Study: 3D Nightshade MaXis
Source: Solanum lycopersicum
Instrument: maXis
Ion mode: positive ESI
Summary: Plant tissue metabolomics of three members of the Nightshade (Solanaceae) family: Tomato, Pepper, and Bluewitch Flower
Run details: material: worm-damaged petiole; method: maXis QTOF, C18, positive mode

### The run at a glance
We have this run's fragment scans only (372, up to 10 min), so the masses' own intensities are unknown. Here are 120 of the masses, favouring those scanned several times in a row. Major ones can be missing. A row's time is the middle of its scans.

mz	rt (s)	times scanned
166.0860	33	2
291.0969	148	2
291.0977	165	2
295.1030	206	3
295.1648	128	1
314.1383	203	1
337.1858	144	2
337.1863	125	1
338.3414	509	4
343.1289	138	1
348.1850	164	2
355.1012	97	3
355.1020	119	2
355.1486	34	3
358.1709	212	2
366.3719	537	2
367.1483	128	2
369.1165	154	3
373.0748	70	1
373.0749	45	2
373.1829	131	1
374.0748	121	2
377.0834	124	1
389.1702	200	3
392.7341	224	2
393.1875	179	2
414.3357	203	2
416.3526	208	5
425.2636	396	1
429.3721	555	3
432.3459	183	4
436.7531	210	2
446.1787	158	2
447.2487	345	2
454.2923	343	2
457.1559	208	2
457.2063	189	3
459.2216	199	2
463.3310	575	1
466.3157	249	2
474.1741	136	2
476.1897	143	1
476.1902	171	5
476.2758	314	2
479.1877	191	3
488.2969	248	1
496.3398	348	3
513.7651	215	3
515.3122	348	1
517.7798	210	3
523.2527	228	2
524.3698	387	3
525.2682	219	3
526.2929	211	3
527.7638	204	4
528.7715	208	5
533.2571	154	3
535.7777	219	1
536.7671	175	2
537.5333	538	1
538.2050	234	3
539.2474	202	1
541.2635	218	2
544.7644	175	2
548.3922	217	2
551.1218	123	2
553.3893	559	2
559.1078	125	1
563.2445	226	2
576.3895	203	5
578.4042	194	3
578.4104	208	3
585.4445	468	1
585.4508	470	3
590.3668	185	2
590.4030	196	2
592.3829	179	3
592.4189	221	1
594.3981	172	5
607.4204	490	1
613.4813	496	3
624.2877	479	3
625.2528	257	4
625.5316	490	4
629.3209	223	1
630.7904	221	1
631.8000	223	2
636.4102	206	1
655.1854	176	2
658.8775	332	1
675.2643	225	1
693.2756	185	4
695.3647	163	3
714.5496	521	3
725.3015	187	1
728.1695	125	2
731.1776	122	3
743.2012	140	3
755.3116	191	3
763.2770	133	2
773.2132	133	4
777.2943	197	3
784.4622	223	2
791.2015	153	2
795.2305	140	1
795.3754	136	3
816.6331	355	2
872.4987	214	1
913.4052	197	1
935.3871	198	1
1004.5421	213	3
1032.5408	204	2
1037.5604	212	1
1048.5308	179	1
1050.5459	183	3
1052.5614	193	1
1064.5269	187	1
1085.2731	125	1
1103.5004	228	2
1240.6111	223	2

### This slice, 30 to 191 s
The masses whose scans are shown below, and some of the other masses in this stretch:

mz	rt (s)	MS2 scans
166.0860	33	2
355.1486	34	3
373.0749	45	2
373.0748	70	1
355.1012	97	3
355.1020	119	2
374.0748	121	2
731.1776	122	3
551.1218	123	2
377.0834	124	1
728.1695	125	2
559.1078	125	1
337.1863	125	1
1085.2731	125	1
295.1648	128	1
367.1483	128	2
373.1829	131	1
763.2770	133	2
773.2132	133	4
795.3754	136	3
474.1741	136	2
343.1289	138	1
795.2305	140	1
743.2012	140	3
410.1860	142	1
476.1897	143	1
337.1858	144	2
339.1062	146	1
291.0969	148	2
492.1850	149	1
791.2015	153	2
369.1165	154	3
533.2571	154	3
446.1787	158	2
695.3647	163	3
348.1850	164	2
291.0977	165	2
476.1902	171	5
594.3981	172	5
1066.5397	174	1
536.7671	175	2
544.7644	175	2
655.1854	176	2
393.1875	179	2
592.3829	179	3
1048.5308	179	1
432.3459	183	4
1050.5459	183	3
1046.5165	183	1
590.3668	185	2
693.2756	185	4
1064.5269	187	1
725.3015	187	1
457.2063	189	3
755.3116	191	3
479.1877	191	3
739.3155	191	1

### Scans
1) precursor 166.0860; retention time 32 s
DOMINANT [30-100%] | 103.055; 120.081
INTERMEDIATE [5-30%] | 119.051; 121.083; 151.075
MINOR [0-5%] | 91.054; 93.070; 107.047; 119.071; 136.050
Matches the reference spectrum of Phenylalanine. Formula C9H11NO2, ion [M+H]+, structure NC(Cc1ccccc1)C(=O)O. Regioisomers cannot be ruled out by MS2. Belongs to Organic acids and derivatives > Carboxylic acids and derivatives.
Assigned peaks:
120.081: C8H10N+ loss of CH2O2
103.055: C8H7+ loss of CH5NO2
93.070: C7H9+ loss of C2H3NO2
91.054: C7H7+ loss of C2H5NO2

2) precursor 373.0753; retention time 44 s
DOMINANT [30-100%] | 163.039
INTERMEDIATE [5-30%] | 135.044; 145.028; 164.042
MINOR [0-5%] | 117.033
C15H17O11+; most likely C15H16O11 as [M+H]+. No structure assigned. Confidence 0.99.
Chance of each structure for C15H16O11 [M+H]+:
2-O-caffeoylglucaric acid, O=C(C=Cc1ccc(O)c(O)c1)OC(C(=O)O)C(O)C(O)C(O)C(=O)O (0.48)
2-caffeoylaltraric acid, O=C(O)C(O)C(O)C(O)C(O)(C(=O)O)C(=O)C=Cc1ccc(O)c(O)c1 (0.08)
O=C(C=Cc1ccc(O)c(O)c1)OC(=O)C(O)C(O)C(O)C(O)C(=O)O (0.04)
other (0.40)
Assigned peaks:
163.039: C9H7O3+
145.028: C9H5O2+
135.044: C8H7O2+

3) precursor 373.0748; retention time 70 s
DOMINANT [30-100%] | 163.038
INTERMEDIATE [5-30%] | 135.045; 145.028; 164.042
C15H17O11+; most likely C15H16O11 as [M+H]+. No structure assigned. Confidence 0.99.
Chance of each structure for C15H16O11 [M+H]+:
2-O-caffeoylglucaric acid, O=C(C=Cc1ccc(O)c(O)c1)OC(C(=O)O)C(O)C(O)C(O)C(=O)O (0.48)
2-caffeoylaltraric acid, O=C(O)C(O)C(O)C(O)C(O)(C(=O)O)C(=O)C=Cc1ccc(O)c(O)c1 (0.08)
O=C(C=Cc1ccc(O)c(O)c1)OC(=O)C(O)C(O)C(O)C(O)C(=O)O (0.04)
other (0.40)
Assigned peaks:
163.038: C9H7O3+
145.028: C9H5O2+
135.045: C8H7O2+

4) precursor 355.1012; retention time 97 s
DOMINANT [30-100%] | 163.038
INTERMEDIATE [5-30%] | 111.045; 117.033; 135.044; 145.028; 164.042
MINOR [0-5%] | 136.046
Neutral formula C16H18O9 ([M+H]+); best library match Chlorogenic Acid, SMILES O=C(C=Cc1ccc(O)c(O)c1)OC1CC(O)(C(=O)O)CC(O)C1O. The spectrum does not separate it from Cryptochlorogenic acid (O=C(C=Cc1ccc(O)c(O)c1)OC1C(O)CC(O)(C(=O)O)CC1O). Class: Organic oxygen compounds > Organooxygen compounds.
Assigned peaks:
163.038: C9H7O3+
145.028: C9H5O2+
135.044: C8H7O2+
117.033: C8H5O+

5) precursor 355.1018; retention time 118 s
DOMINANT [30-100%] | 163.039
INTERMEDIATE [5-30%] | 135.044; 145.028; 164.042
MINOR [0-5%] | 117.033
[M+H]+, C16H18O9, O=C(C=Cc1ccc(O)c(O)c1)OC1CC(O)(C(=O)O)CC(O)C1O, Chlorogenic Acid [level 2] Could also be Cryptochlorogenic acid (O=C(C=Cc1ccc(O)c(O)c1)OC1C(O)CC(O)(C(=O)O)CC1O).
Assigned peaks:
163.039: C9H7O3+
145.028: C9H5O2+
135.044: C8H7O2+
117.033: C8H5O+

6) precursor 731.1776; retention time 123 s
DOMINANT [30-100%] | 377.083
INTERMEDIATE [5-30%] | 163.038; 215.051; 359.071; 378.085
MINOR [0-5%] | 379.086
Appears at about the same time as scan 5, and together they fit one molecule, C16H18O9, as [M+H]+ there and [2M+Na]+ here. That would make the ion C32H36NaO18+.
Assigned peaks:
377.083: C16H18NaO9+
163.038: C9H7O3+

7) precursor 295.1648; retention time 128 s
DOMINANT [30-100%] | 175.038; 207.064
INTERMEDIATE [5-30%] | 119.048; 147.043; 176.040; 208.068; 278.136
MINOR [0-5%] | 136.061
Likely Sinapoylputrescine, COc1cc(C=CC(=O)NCCCCN)cc(OC)c1O (C15H22N2O4, [M+H]+). Confidence 0.77.
Chance of each structure for C15H22N2O4 [M+H]+:
Sinapoylputrescine, COc1cc(C=CC(=O)NCCCCN)cc(OC)c1O (0.77)
other (0.23)
Assigned peaks:
207.064: C11H11O4+ loss of C4H12N2
147.043: C9H7O2+ coumaroyl acylium
136.061: C4H10NO4+

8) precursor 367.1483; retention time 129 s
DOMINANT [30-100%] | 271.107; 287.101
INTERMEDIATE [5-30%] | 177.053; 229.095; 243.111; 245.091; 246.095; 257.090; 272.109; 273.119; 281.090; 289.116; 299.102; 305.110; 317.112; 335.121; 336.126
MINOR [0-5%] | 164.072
C17H23N2O7+; most likely C17H22N2O7 as [M+H]+. No structure assigned. Confidence 0.96.
Assigned peaks:
317.112: C16H17N2O5+
299.102: C16H15N2O4+
289.116: C15H17N2O4+ loss of C2H6O3
287.101: C15H15N2O4+
281.090: C16H13N2O3+
271.107: C15H15N2O3+
257.090: C14H13N2O3+
245.091: C13H13N2O3+
243.111: C14H15N2O2+
229.095: C10H15NO5+•
177.053: C10H9O3+

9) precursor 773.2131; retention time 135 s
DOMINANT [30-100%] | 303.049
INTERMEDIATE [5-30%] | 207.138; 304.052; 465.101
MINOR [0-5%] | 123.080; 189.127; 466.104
[M+H]+ of C33H40O21; a weak lead is CC1OC(OCC2OC(Oc3cc(O)c4c(=O)c(OC5OC(CO)C(O)C(O)C5O)c(-c5ccc(O)c(O)c5)oc4c3)C(O)C(O)C2O)C(O)C(O)C1O or something close to it. Confidence 0.53. Class: Flavonoids.
Assigned peaks:
465.101: C21H21O12+
303.049: C15H11O7+
207.138: C13H19O2+

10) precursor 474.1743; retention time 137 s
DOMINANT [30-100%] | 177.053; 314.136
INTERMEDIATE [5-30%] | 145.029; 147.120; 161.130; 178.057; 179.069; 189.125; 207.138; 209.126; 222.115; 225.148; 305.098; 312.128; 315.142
Ion formula probably C24H28NO9+. Confidence 0.73.
Assigned peaks:
314.136: C15H22O7+•
225.148: C13H21O3+
207.138: C13H19O2+
179.069: C10H11O3+
177.053: C10H9O3+
145.029: C9H5O2+

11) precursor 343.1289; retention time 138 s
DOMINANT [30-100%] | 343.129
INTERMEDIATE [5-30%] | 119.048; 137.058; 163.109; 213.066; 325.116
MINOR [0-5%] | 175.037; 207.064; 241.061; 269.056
Ion formula probably C18H19N2O5+. Confidence 0.50.
Assigned peaks:
343.129: C18H19N2O5+ (precursor)
325.116: C18H17N2O4+ loss of H2O
269.056: C14H9N2O4+ loss of C4H10O
241.061: C13H9N2O3+
213.066: C12H9N2O2+
207.064: C11H11O4+
119.048: C8H7O+

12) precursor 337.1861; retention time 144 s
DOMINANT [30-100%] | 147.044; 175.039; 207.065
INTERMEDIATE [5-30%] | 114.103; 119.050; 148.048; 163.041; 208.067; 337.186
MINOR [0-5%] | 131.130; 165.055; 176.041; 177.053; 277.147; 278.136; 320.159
[M+H]+ of C16H24N4O4; best candidate, uncertain: Sinapoylagmatine, COc1cc(C=CC(=O)NCCCCN=C(N)N)cc(OC)c1O. Confidence 0.65. Class: Cinnamic acids and derivatives.
Chance of each structure for C16H24N4O4 [M+H]+:
Sinapoylagmatine, COc1cc(C=CC(=O)NCCCCN=C(N)N)cc(OC)c1O (0.65)
other (0.35)
Assigned peaks:
337.186: C16H25N4O4+ (precursor)
320.159: C16H22N3O4+ loss of NH3
207.065: C11H11O4+
175.039: C10H7O3+
147.044: C9H7O2+
119.050: C8H7O+
114.103: C5H12N3+

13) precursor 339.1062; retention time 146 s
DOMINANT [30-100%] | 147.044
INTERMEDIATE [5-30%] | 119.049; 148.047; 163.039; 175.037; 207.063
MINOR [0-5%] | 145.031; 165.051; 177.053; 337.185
[M+H]+ of C16H18O8; a weak lead is 4-P-Coumaroylquinic acid, O=C(C=Cc1ccc(O)cc1)OC1C(O)CC(O)(C(=O)O)CC1O or something close to it. Confidence 0.56.
Assigned peaks:
163.039: C9H7O3+
147.044: C9H7O2+
119.049: C8H7O+

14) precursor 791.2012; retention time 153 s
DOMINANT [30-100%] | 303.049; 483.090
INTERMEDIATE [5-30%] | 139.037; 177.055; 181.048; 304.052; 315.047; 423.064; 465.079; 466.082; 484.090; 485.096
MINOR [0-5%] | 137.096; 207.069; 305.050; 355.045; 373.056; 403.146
Ion formula probably C36H39O20+. Confidence 0.59.
Chance of each structure for C36H38O20 [M+H]+:
CC1OC(OCC2OC(Oc3c(-c4ccc(O)c(O)c4)oc4c(C(CC(=O)O)c5ccc(O)c(O)c5)c(O)cc(O)c4c3=O)C(O)C(O)C2O)C(O)C(O)C1O (in silico) (0.11)
other (0.89)
Assigned peaks:
483.090: C24H19O11+
465.079: C24H17O10+
373.056: C18H13O9+
355.045: C18H11O8+
303.049: C15H11O7+
181.048: C9H9O4+
177.055: C10H9O3+
137.096: C9H13O+

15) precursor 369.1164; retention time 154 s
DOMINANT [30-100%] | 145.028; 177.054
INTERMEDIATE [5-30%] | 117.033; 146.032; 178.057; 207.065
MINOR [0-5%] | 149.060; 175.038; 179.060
[M+H]+ of C17H20O9. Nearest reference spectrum 4-Feruloylquinic acid, COc1cc(C=CC(=O)OC2C(O)CC(O)(C(=O)O)CC2O)ccc1O; the fit is partial, so an isomer is as likely. Could also be Methyl chlorogenate (COC(=O)C1(O)CC(O)C(O)C(OC(=O)C=Cc2ccc(O)c(O)c2)C1).
Assigned peaks:
177.054: C10H9O3+
149.060: C9H9O2+
145.028: C9H5O2+
117.033: C8H5O+

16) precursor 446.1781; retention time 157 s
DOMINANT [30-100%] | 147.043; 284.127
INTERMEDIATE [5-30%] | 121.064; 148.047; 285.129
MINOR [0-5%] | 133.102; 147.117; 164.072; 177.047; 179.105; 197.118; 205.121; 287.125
[M+H]+ of C23H27NO8; a weak lead is O=C(C=Cc1ccc(OC2OC(CO)C(O)C(O)C2O)cc1)NCCc1ccc(O)cc1 or something close to it. Confidence 0.52. Class: Organooxygen compounds.
Assigned peaks:
284.127: C17H18NO3+
197.118: C11H17O3+
147.043: C9H7O2+
121.064: C8H9O+

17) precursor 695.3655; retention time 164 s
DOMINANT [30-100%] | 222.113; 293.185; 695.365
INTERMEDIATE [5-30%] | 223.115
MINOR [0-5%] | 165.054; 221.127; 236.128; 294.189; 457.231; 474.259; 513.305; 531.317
C37H51N4O9+; most likely C37H50N4O9 as [M+H]+. No structure assigned. Confidence 0.99. Class: Phenols.
Chance of each structure for C37H50N4O9 [M+H]+:
NCCCN(CCCCN(CCCNC(=O)CCc1ccc(O)c(O)c1)C(=O)CCc1ccc(O)c(O)c1)C(=O)CCc1ccc(O)c(O)c1 (0.19)
O=C(CCc1ccc(O)c(O)c1)NCCCNCCCCN(CCCNC(=O)CCc1ccc(O)c(O)c1)C(=O)CCc1ccc(O)c(O)c1 (in silico) (0.19)
other (0.62)
Assigned peaks:
695.365: C37H51N4O9+ (precursor)
531.317: C28H43N4O6+
293.185: C16H25N2O3+
222.113: C12H16NO3+
221.127: C12H17N2O2+
165.054: C9H9O3+

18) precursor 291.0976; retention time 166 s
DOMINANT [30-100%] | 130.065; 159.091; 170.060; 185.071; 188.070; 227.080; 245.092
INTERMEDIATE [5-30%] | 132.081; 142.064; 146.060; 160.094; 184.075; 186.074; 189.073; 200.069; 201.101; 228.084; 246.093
[M+H]+ of C14H14N2O5; best candidate, uncertain: Malonyltryptophan, O=C(O)CC(=O)NC(Cc1c[nH]c2ccccc12)C(=O)O. Confidence 0.67. Class: Carboxylic acids and derivatives.
Chance of each structure for C14H14N2O5 [M+H]+:
Malonyltryptophan, O=C(O)CC(=O)NC(Cc1c[nH]c2ccccc12)C(=O)O (0.67)
other (0.33)
Assigned peaks:
245.092: C13H13N2O3+ loss of CH2O2
227.080: C13H11N2O2+ loss of CH2O2 + H2O
201.101: C12H13N2O+ loss of C2H2O4
200.069: C12H10NO2+ loss of C2H5NO3
188.070: C11H10NO2+
185.071: C11H9N2O+
184.075: C12H10NO+
170.060: C11H8NO+
159.091: C10H11N2+
146.060: C9H8NO+
142.064: C10H8N+
132.081: C9H10N+
130.065: C9H8N+

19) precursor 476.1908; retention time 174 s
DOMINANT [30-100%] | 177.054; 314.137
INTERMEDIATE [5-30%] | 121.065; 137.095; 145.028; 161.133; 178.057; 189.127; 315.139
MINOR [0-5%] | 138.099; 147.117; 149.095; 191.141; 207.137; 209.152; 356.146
C24H30NO9+; most likely C24H29NO9 as [M+H]+. No structure assigned. Confidence 0.94. Class: Organooxygen compounds.
Chance of each structure for C24H29NO9 [M+H]+:
COc1cc(C=CC(=O)NCCc2ccc(O)cc2)ccc1OC1OC(CO)C(O)C(O)C1O (0.47)
N-feruloyl tyramine-4-O-glucoside, COc1cc(C=CC(=O)NCCc2ccc(OC3OC(CO)C(O)C(O)C3O)cc2)ccc1O (0.30)
other (0.23)
Assigned peaks:
314.137: C18H20NO4+
207.137: C13H19O2+
189.127: C13H17O+
177.054: C10H9O3+
161.133: C12H17+
149.095: C10H13O+
145.028: C9H5O2+
137.095: C9H13O+
121.065: C8H9O+

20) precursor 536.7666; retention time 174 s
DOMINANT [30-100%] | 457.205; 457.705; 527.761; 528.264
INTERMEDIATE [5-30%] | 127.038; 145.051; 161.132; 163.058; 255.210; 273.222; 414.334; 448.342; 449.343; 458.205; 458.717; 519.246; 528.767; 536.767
Fragments with one fitting formula: 161.132 C12H17+.

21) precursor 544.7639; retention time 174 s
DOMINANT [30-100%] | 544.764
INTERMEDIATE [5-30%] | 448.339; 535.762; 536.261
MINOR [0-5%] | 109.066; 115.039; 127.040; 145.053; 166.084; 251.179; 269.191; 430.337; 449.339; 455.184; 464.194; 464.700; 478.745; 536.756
Fragments with one fitting formula: 127.040 C6H7O3+, 115.039 C5H7O3+.

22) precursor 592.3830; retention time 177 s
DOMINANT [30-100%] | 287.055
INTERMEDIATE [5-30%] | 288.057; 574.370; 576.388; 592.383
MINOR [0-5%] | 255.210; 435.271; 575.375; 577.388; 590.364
Ion formula probably C33H54NO8+. Confidence 0.67. Class: Steroids and steroid derivatives.
Assigned peaks:
592.383: C33H54NO8+ (precursor)
574.370: C33H52NO7+ loss of H2O
287.055: C15H11O6+
255.210: C19H27+

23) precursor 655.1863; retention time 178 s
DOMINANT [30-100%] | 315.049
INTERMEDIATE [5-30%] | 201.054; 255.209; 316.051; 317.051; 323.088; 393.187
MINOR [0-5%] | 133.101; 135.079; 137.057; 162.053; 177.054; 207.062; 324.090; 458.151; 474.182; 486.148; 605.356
The ion is C29H35O17+. Confidence 0.94.
Assigned peaks:
315.049: C16H11O7+
255.209: C19H27+
201.054: C12H9O3+
135.079: C9H11O+

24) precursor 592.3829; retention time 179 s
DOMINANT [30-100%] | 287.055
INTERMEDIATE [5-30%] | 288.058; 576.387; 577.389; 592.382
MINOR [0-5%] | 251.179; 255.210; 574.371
Ion formula probably C33H54NO8+. Confidence 0.67. Class: Steroids and steroid derivatives.
Assigned peaks:
592.382: C33H54NO8+ (precursor)
287.055: C15H11O6+

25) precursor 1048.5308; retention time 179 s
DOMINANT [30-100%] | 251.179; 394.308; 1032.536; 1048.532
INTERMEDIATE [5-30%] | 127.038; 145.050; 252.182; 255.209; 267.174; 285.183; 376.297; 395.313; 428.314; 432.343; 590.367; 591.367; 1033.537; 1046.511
C50H82NO22+; most likely C50H81NO22 as [M+H]+. No structure assigned. Confidence 0.83. Class: Steroids and steroid derivatives.
Assigned peaks:
1048.532: C50H82NO22+ (precursor)
590.367: C33H52NO8+
428.314: C27H42NO3+
394.308: C27H40NO+
285.183: C19H25O2+
267.174: C19H23O+
255.209: C19H27+
251.179: C19H23+
145.050: C6H9O4+
127.038: C6H7O3+

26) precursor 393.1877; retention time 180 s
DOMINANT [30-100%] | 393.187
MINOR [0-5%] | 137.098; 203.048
Ion formula probably C19H30NaO7+. A better scan would help confirm this.

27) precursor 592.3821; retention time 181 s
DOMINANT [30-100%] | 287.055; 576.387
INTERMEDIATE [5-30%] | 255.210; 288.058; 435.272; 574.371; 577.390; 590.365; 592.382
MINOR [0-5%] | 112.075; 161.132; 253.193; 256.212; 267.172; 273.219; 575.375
Ion formula probably C33H54NO8+.

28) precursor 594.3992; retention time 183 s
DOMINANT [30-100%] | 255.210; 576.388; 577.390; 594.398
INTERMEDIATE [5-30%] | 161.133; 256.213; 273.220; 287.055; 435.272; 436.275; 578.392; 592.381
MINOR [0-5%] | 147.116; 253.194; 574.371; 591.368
C33H56NO8+; most likely C33H55NO8 as [M+H]+. No structure assigned. Confidence 0.92.
Chance of each structure for C33H55NO8 [M+H]+:
CC1CNC2(OC3CC4C5CCC6CC(OC7OC(CO)C(O)C(O)C7O)CCC6(C)C5CCC4(C)C3C2C)C(O)C1 (in silico) (0.18)
other (0.82)
Assigned peaks:
594.398: C33H56NO8+ (precursor)
576.388: C33H54NO7+ loss of H2O
435.272: C25H39O6+
287.055: C15H11O6+
273.220: C19H29O+
255.210: C19H27+
161.133: C12H17+
147.116: C11H15+

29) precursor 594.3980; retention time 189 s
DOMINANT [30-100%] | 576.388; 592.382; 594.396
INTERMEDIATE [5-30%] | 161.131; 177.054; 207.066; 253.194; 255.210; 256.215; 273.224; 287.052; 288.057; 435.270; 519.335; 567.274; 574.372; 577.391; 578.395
The ion is C33H56NO8+. A better scan would help confirm this.

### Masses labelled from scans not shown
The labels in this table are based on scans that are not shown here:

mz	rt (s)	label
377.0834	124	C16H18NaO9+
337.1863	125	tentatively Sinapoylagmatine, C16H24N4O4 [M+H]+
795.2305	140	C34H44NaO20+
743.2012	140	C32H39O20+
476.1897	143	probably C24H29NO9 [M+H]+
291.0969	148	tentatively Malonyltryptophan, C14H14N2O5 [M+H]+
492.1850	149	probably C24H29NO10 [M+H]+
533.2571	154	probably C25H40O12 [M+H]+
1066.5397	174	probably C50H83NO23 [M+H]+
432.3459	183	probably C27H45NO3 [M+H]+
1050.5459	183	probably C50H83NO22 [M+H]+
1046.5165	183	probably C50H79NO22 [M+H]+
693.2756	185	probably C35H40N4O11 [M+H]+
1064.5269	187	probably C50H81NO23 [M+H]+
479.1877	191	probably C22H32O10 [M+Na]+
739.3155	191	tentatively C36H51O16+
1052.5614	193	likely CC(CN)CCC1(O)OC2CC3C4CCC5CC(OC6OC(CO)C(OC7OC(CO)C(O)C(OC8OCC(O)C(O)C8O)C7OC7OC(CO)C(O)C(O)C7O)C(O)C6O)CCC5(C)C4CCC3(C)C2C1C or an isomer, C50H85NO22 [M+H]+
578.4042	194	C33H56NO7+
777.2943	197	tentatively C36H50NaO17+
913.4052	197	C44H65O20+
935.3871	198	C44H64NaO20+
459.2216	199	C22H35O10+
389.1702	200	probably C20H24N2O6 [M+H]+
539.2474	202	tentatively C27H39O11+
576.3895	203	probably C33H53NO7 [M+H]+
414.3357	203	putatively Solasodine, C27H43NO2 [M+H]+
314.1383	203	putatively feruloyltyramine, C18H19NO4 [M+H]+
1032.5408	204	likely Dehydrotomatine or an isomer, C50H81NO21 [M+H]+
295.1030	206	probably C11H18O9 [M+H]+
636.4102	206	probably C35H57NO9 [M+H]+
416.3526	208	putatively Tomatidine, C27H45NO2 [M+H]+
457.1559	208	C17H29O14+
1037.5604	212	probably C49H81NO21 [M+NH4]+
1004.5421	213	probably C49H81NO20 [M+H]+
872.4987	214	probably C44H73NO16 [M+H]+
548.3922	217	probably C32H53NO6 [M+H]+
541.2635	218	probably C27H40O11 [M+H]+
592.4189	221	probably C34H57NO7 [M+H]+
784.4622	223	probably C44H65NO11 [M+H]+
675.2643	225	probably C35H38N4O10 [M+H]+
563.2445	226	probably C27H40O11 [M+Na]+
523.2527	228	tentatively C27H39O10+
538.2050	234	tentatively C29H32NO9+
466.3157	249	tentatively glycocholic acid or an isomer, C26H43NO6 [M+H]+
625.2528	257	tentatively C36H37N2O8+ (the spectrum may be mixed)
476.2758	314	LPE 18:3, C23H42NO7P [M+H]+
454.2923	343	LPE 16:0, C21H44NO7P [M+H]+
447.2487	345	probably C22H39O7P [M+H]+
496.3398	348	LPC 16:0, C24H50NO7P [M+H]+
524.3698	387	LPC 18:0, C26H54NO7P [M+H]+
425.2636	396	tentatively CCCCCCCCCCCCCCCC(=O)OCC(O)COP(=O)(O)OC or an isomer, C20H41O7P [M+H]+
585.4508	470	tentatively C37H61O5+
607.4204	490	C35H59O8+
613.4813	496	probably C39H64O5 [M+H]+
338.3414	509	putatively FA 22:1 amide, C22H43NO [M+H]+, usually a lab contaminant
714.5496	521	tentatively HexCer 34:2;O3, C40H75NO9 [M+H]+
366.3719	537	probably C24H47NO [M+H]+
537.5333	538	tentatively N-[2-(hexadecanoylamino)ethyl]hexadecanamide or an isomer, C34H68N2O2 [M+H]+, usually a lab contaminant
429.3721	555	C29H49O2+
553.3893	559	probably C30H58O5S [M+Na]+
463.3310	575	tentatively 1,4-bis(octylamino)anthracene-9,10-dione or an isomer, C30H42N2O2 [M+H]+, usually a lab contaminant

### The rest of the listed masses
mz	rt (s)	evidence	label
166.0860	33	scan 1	putatively Phenylalanine, C9H11NO2 [M+H]+
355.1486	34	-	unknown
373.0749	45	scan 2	probably C15H16O11 [M+H]+
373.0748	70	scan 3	probably C15H16O11 [M+H]+
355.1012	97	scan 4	putatively Chlorogenic Acid or an isomer, C16H18O9 [M+H]+
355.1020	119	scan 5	putatively Chlorogenic Acid or an isomer, C16H18O9 [M+H]+
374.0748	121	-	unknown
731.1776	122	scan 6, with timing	probably [2M+Na]+ of the molecule that gives 355.1020 (putatively Chlorogenic Acid or an isomer)
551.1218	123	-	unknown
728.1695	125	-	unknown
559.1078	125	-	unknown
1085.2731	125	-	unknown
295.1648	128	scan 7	likely Sinapoylputrescine, C15H22N2O4 [M+H]+
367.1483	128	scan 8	probably C17H22N2O7 [M+H]+
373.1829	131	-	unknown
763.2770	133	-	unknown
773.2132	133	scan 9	tentatively CC1OC(OCC2OC(Oc3cc(O)c4c(=O)c(OC5OC(CO)C(O)C(O)C5O)c(-c5ccc(O)c(O)c5)oc4c3)C(O)C(O)C2O)C(O)C(O)C1O or an isomer, C33H40O21 [M+H]+
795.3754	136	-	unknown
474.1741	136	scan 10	tentatively C24H28NO9+
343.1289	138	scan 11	tentatively C18H19N2O5+
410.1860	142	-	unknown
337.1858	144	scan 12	tentatively Sinapoylagmatine, C16H24N4O4 [M+H]+
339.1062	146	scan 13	tentatively 4-P-Coumaroylquinic acid or an isomer, C16H18O8 [M+H]+
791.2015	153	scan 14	tentatively C36H39O20+
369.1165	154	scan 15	tentatively 4-Feruloylquinic acid or an isomer, C17H20O9 [M+H]+
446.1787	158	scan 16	tentatively O=C(C=Cc1ccc(OC2OC(CO)C(O)C(O)C2O)cc1)NCCc1ccc(O)cc1 or an isomer, C23H27NO8 [M+H]+
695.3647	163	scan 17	probably C37H50N4O9 [M+H]+
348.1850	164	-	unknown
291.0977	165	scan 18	tentatively Malonyltryptophan, C14H14N2O5 [M+H]+
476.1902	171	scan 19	probably C24H29NO9 [M+H]+
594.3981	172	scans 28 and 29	probably C33H55NO8 [M+H]+
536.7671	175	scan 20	unknown
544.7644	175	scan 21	unknown
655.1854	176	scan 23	C29H35O17+
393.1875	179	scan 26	tentatively C19H30NaO7+
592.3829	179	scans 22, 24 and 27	tentatively C33H54NO8+
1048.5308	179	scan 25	probably C50H81NO22 [M+H]+
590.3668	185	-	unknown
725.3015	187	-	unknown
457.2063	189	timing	probably [M+H]+ of the molecule that gives 479.1877 (C22H32O10)
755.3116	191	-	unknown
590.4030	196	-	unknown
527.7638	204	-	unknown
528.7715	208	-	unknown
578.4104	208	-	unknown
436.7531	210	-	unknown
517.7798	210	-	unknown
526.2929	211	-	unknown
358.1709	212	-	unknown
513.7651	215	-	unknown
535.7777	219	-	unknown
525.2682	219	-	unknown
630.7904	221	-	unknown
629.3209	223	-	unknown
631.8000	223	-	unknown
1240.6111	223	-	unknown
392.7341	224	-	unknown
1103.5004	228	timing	probably [2M+Na]+ of the molecule that gives 563.2445 (C27H40O11)
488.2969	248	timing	probably [M+Na]+ of the molecule that gives 466.3157 (tentatively glycocholic acid or an isomer)
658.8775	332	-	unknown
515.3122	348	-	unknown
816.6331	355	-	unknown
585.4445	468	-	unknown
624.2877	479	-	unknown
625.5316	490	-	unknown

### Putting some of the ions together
- At 119 s, 2 masses probably come from one molecule, putatively Chlorogenic Acid or an isomer (C16H18O9): 355.1020 [M+H]+ and 731.1776 [2M+Na]+.
- At 191 s, 2 masses probably come from one molecule, C22H32O10: 479.1877 [M+Na]+ and 457.2063 [M+H]+.
- At 226 s, 2 masses probably come from one molecule, C27H40O11: 563.2445 [M+Na]+ and 1103.5004 [2M+Na]+.
- At 249 s, 2 masses probably come from one molecule, tentatively glycocholic acid or an isomer (C26H43NO6): 466.3157 [M+H]+ and 488.2969 [M+Na]+.